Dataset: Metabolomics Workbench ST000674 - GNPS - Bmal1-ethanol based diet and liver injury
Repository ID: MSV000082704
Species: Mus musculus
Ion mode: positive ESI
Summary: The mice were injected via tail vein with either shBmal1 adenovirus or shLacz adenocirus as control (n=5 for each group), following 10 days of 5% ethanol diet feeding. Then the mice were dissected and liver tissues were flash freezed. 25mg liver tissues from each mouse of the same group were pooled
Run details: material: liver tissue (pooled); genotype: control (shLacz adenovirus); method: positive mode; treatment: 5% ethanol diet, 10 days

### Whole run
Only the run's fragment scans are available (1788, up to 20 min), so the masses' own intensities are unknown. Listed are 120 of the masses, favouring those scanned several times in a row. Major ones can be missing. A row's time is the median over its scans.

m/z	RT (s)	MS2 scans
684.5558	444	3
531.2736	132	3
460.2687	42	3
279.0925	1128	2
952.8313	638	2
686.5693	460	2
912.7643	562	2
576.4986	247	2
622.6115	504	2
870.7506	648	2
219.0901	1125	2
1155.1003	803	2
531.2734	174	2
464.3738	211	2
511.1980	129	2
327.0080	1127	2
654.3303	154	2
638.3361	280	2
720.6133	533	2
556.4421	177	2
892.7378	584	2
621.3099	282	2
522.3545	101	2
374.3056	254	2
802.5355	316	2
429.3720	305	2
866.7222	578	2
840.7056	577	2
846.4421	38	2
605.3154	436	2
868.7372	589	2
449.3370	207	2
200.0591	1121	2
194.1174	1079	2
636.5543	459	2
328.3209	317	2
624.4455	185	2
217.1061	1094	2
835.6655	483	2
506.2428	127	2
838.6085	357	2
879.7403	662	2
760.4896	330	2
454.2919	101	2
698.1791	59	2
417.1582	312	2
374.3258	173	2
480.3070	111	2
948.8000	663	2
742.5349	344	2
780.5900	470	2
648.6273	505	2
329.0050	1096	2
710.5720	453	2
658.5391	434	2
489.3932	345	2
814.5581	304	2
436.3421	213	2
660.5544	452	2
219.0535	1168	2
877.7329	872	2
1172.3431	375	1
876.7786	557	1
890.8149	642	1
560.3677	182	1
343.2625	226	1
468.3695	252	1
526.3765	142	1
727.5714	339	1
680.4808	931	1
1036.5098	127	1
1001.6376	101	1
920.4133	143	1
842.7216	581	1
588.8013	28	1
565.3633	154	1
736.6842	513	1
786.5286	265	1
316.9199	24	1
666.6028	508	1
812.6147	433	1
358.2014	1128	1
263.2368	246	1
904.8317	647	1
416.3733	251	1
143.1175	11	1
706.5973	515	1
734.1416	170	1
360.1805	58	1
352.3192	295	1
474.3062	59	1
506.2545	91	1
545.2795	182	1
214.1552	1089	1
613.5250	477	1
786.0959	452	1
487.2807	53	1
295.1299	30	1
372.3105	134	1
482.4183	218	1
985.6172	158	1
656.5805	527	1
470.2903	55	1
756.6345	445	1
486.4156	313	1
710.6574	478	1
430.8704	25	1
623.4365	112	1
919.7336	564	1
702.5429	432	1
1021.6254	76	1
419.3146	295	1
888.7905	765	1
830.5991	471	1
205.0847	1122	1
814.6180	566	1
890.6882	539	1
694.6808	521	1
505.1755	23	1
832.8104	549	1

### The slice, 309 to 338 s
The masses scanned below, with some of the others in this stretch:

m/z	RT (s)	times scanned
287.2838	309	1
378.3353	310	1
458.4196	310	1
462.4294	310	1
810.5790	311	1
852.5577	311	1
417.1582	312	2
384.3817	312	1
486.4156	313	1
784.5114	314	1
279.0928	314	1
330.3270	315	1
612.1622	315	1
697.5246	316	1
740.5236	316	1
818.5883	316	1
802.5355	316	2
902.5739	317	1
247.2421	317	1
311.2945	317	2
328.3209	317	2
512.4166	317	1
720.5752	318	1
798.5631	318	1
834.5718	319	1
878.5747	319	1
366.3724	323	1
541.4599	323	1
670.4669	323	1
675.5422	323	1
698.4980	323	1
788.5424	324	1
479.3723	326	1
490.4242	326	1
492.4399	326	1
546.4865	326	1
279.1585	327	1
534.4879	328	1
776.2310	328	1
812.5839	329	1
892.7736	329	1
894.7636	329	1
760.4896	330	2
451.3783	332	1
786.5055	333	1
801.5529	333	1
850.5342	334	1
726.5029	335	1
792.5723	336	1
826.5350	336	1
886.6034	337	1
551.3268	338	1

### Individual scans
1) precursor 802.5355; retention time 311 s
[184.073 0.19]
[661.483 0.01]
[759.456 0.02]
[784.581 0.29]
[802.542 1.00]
Best ion formula, uncertain: C46H77NO8P+. This scan alone may not settle the call.

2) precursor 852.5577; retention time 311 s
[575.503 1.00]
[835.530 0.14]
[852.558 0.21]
Ion C43H83NO13P+, likely [M+NH4]+ of C43H79O13P; structure open.
Peaks:
  m/z 852.558 precursor
  m/z 835.530 C43H80O13P+ (NH3 lost)
  m/z 575.503 C37H67O4+

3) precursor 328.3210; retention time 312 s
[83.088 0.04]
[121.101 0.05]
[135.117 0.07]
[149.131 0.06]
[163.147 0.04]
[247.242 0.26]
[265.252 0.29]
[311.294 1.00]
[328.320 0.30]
Probably FA 18:1 ethyl ester, C20H38O2, as [M+NH4]+.
Peaks:
  m/z 328.320 precursor
  m/z 311.294 C20H39O2+ (NH3 lost)
  m/z 265.252 C18H33O+
  m/z 247.242 C18H31+
  m/z 163.147 C12H19+
  m/z 135.117 C10H15+
  m/z 121.101 C9H13+

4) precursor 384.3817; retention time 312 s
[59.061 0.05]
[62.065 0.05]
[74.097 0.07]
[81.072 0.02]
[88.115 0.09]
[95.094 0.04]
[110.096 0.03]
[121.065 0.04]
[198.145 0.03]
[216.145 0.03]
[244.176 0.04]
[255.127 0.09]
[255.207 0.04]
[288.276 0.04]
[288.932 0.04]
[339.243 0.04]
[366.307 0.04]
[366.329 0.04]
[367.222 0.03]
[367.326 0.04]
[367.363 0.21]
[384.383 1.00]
By mass alone: 110.096 C7H12N+, 74.097 C4H12N+, 59.061 C2H7N2+.

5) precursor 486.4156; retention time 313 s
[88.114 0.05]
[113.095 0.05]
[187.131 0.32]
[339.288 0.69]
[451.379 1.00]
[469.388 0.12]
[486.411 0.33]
diacylglycerol; DG 7:0_18:1; C28H52O5; [M+NH4]+.
Peaks:
  m/z 486.411 precursor
  m/z 469.388 C28H53O5+ (NH3 lost)
  m/z 451.379 C28H51O4+ (H2O + NH3 lost)
  m/z 339.288 C21H39O3+
  m/z 113.095 C7H13O+

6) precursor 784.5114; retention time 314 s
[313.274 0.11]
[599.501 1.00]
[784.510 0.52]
Composition C42H75NO10P+; not identified further.
Peaks:
  m/z 784.510 precursor
  m/z 599.501 C39H67O4+
  m/z 313.274 C19H37O3+

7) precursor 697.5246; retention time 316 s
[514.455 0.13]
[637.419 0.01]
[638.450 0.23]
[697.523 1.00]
[M+Na]+ of SM 32:1;O2, C37H75N2O6P.
Peaks:
  m/z 697.523 precursor
  m/z 638.450 C34H66NNaO6P+ (C3H9N lost)

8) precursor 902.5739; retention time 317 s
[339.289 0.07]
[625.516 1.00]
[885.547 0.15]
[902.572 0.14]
Ion C47H85NO13P+, likely [M+NH4]+ of C47H81O13P; structure open.
Peaks:
  m/z 902.572 precursor
  m/z 885.547 C47H82O13P+ (NH3 lost)
  m/z 339.289 C21H39O3+

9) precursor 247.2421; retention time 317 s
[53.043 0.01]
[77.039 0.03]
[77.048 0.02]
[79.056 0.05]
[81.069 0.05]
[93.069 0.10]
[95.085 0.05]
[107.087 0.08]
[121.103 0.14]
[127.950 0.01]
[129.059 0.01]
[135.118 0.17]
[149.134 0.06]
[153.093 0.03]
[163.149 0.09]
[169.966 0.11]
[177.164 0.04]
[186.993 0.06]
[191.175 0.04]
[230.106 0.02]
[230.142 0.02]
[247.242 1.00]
Composition C18H31+; not identified further.
Peaks:
  m/z 247.242 precursor
  m/z 177.164 C13H21+ (C5H10 lost)
  m/z 163.149 C12H19+ (C6H12 lost)
  m/z 149.134 C11H17+ (C7H14 lost)
  m/z 135.118 C10H15+
  m/z 95.085 C7H11+
  m/z 93.069 C7H9+
  m/z 81.069 C6H9+
  m/z 77.039 C6H5+

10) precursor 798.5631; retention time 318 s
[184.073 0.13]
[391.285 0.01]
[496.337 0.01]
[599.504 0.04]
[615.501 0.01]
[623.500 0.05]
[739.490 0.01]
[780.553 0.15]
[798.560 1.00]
Ion C44H81NO9P+, likely [M+H]+ of C44H80NO9P; structure open.
Peaks:
  m/z 798.560 precursor
  m/z 780.553 C44H79NO8P+ (H2O lost)
  m/z 739.490 C41H72O9P+ (C3H9N lost)
  m/z 599.504 C39H67O4+
  m/z 391.285 C24H39O4+
  m/z 184.073 C5H15NO4P+

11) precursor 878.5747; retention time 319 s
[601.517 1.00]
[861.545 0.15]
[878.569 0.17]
Ion C45H85NO13P+, likely [M+NH4]+ of C45H81O13P; structure open.
Peaks:
  m/z 878.569 precursor
  m/z 861.545 C45H82O13P+ (NH3 lost)
  m/z 601.517 C39H69O4+

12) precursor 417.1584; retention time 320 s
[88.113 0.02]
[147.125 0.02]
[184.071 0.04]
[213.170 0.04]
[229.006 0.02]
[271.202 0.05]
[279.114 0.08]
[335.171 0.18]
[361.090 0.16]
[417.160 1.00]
Ranked ion formulas (unconfirmed): C20H25N4O4S+ 0.12. By mass alone: 147.125 C5H15N4O+, 88.113 C5H14N+.

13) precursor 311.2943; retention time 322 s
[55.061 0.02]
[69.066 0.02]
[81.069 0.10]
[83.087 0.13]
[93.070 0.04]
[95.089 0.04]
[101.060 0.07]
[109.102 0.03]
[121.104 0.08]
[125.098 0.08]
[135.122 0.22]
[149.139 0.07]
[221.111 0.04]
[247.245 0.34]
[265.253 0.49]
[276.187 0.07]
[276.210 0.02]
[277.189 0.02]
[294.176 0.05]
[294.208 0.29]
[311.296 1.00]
Appears at about the same time as scan 3, and together they fit one molecule, C20H38O2, as [M+NH4]+ there and [M+H]+ here. The ion is then C20H39O2+.

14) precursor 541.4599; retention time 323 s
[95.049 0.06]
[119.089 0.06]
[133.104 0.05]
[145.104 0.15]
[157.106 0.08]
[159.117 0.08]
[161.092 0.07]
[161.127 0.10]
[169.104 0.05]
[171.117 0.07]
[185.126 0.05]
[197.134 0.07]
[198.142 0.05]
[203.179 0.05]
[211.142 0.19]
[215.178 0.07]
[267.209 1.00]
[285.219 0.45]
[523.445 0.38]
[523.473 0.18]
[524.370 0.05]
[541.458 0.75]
By mass alone: 171.117 C13H15+, 159.117 C12H15+.

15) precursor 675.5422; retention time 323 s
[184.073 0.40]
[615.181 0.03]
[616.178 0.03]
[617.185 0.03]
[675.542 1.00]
SM 32:1;O2, C37H75N2O6P, [M+H]+; sphingomyelin by its class-specific fragments.
Peaks:
  m/z 675.542 precursor
  m/z 184.073 C5H15NO4P+

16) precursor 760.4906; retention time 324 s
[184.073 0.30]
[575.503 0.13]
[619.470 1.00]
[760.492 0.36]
Best ion formula, uncertain: C43H71NO8P+.

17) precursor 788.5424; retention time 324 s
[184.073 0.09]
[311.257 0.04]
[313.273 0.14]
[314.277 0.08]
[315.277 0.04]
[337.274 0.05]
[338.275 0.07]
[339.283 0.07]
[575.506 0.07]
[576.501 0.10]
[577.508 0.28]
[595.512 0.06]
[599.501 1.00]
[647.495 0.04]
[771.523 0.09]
Composition C42H79NO10P+; not identified further.
Peaks:
  m/z 771.523 C42H76O10P+ (NH3 lost)
  m/z 599.501 C39H67O4+
  m/z 595.512 C40H67O3+
  m/z 576.501 C36H66NO4+
  m/z 337.274 C21H37O3+
  m/z 313.273 C19H37O3+
  m/z 311.257 C19H35O3+
  m/z 184.073 C5H15NO4P+

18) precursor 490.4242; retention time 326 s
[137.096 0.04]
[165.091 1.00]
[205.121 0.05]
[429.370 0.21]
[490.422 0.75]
Ranked ion formulas (unconfirmed): C31H56NO3+ 0.85. Assuming C31H56NO3+: assigned product ions: 429.370 C29H49O2+, 165.091 C10H13O2+, 137.096 C9H13O+.

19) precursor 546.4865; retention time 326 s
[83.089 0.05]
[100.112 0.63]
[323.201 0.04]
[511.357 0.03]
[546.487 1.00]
Ranked ion formulas (unconfirmed): C35H64NO3+ 0.47. By mass alone: 100.112 C6H14N+.

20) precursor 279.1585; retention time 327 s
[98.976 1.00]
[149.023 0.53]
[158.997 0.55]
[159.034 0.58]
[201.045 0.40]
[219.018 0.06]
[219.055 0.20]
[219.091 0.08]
Reads as calcium adduct ion (CaC10H27N2O4+).

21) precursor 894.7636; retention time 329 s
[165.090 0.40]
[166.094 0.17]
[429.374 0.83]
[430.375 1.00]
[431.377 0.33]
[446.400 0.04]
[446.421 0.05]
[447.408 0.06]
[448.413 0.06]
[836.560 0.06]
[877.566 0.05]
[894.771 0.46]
Best ion formula, uncertain: C58H101O6+. What was isolated is the M+1 isotope of that ion.

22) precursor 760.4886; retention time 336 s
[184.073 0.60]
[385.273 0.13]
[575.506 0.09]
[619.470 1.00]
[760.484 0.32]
Best ion formula, uncertain: C43H71NO8P+.

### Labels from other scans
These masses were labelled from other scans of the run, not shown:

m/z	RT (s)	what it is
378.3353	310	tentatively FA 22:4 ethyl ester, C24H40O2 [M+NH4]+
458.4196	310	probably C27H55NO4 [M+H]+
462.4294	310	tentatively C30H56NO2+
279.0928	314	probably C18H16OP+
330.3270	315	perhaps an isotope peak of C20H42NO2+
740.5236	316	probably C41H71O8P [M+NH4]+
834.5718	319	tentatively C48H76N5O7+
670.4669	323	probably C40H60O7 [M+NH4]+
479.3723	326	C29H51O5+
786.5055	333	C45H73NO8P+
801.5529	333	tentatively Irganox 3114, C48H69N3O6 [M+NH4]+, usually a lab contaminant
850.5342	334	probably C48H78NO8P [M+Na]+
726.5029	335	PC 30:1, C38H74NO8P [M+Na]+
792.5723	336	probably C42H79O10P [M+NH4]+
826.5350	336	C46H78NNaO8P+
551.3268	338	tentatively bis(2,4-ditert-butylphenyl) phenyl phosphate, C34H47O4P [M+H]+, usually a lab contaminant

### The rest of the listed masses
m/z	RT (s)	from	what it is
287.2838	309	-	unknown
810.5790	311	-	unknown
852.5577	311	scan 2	probably C43H79O13P [M+NH4]+
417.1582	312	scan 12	unknown
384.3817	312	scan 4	unknown
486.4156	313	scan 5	DG 7:0_18:1, C28H52O5 [M+NH4]+
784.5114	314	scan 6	C42H75NO10P+
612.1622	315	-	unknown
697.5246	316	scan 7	SM 32:1;O2, C37H75N2O6P [M+Na]+
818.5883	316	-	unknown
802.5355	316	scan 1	tentatively C46H77NO8P+
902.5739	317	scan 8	probably C47H81O13P [M+NH4]+
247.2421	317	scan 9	C18H31+
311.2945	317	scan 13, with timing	probably [M+H]+ of the molecule that gives 328.3209 (likely FA 18:1 ethyl ester)
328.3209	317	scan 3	likely FA 18:1 ethyl ester, C20H38O2 [M+NH4]+
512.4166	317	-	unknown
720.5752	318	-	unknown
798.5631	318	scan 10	probably C44H80NO9P [M+H]+
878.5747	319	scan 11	probably C45H81O13P [M+NH4]+
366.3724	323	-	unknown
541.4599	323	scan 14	unknown
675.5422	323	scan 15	SM 32:1;O2, C37H75N2O6P [M+H]+
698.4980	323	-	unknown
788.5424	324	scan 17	C42H79NO10P+
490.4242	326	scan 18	unknown
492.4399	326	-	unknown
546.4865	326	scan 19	unknown
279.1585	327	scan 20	probably a calcium adduct ion
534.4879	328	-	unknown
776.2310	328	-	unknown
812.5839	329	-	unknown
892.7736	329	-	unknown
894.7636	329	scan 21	perhaps an isotope peak of C58H101O6+
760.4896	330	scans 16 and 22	tentatively C43H71NO8P+
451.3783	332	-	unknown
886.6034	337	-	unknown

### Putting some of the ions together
- At 317 s, 2 masses probably come from one molecule, likely FA 18:1 ethyl ester (C20H38O2): 328.3209 [M+NH4]+ and 311.2945 [M+H]+.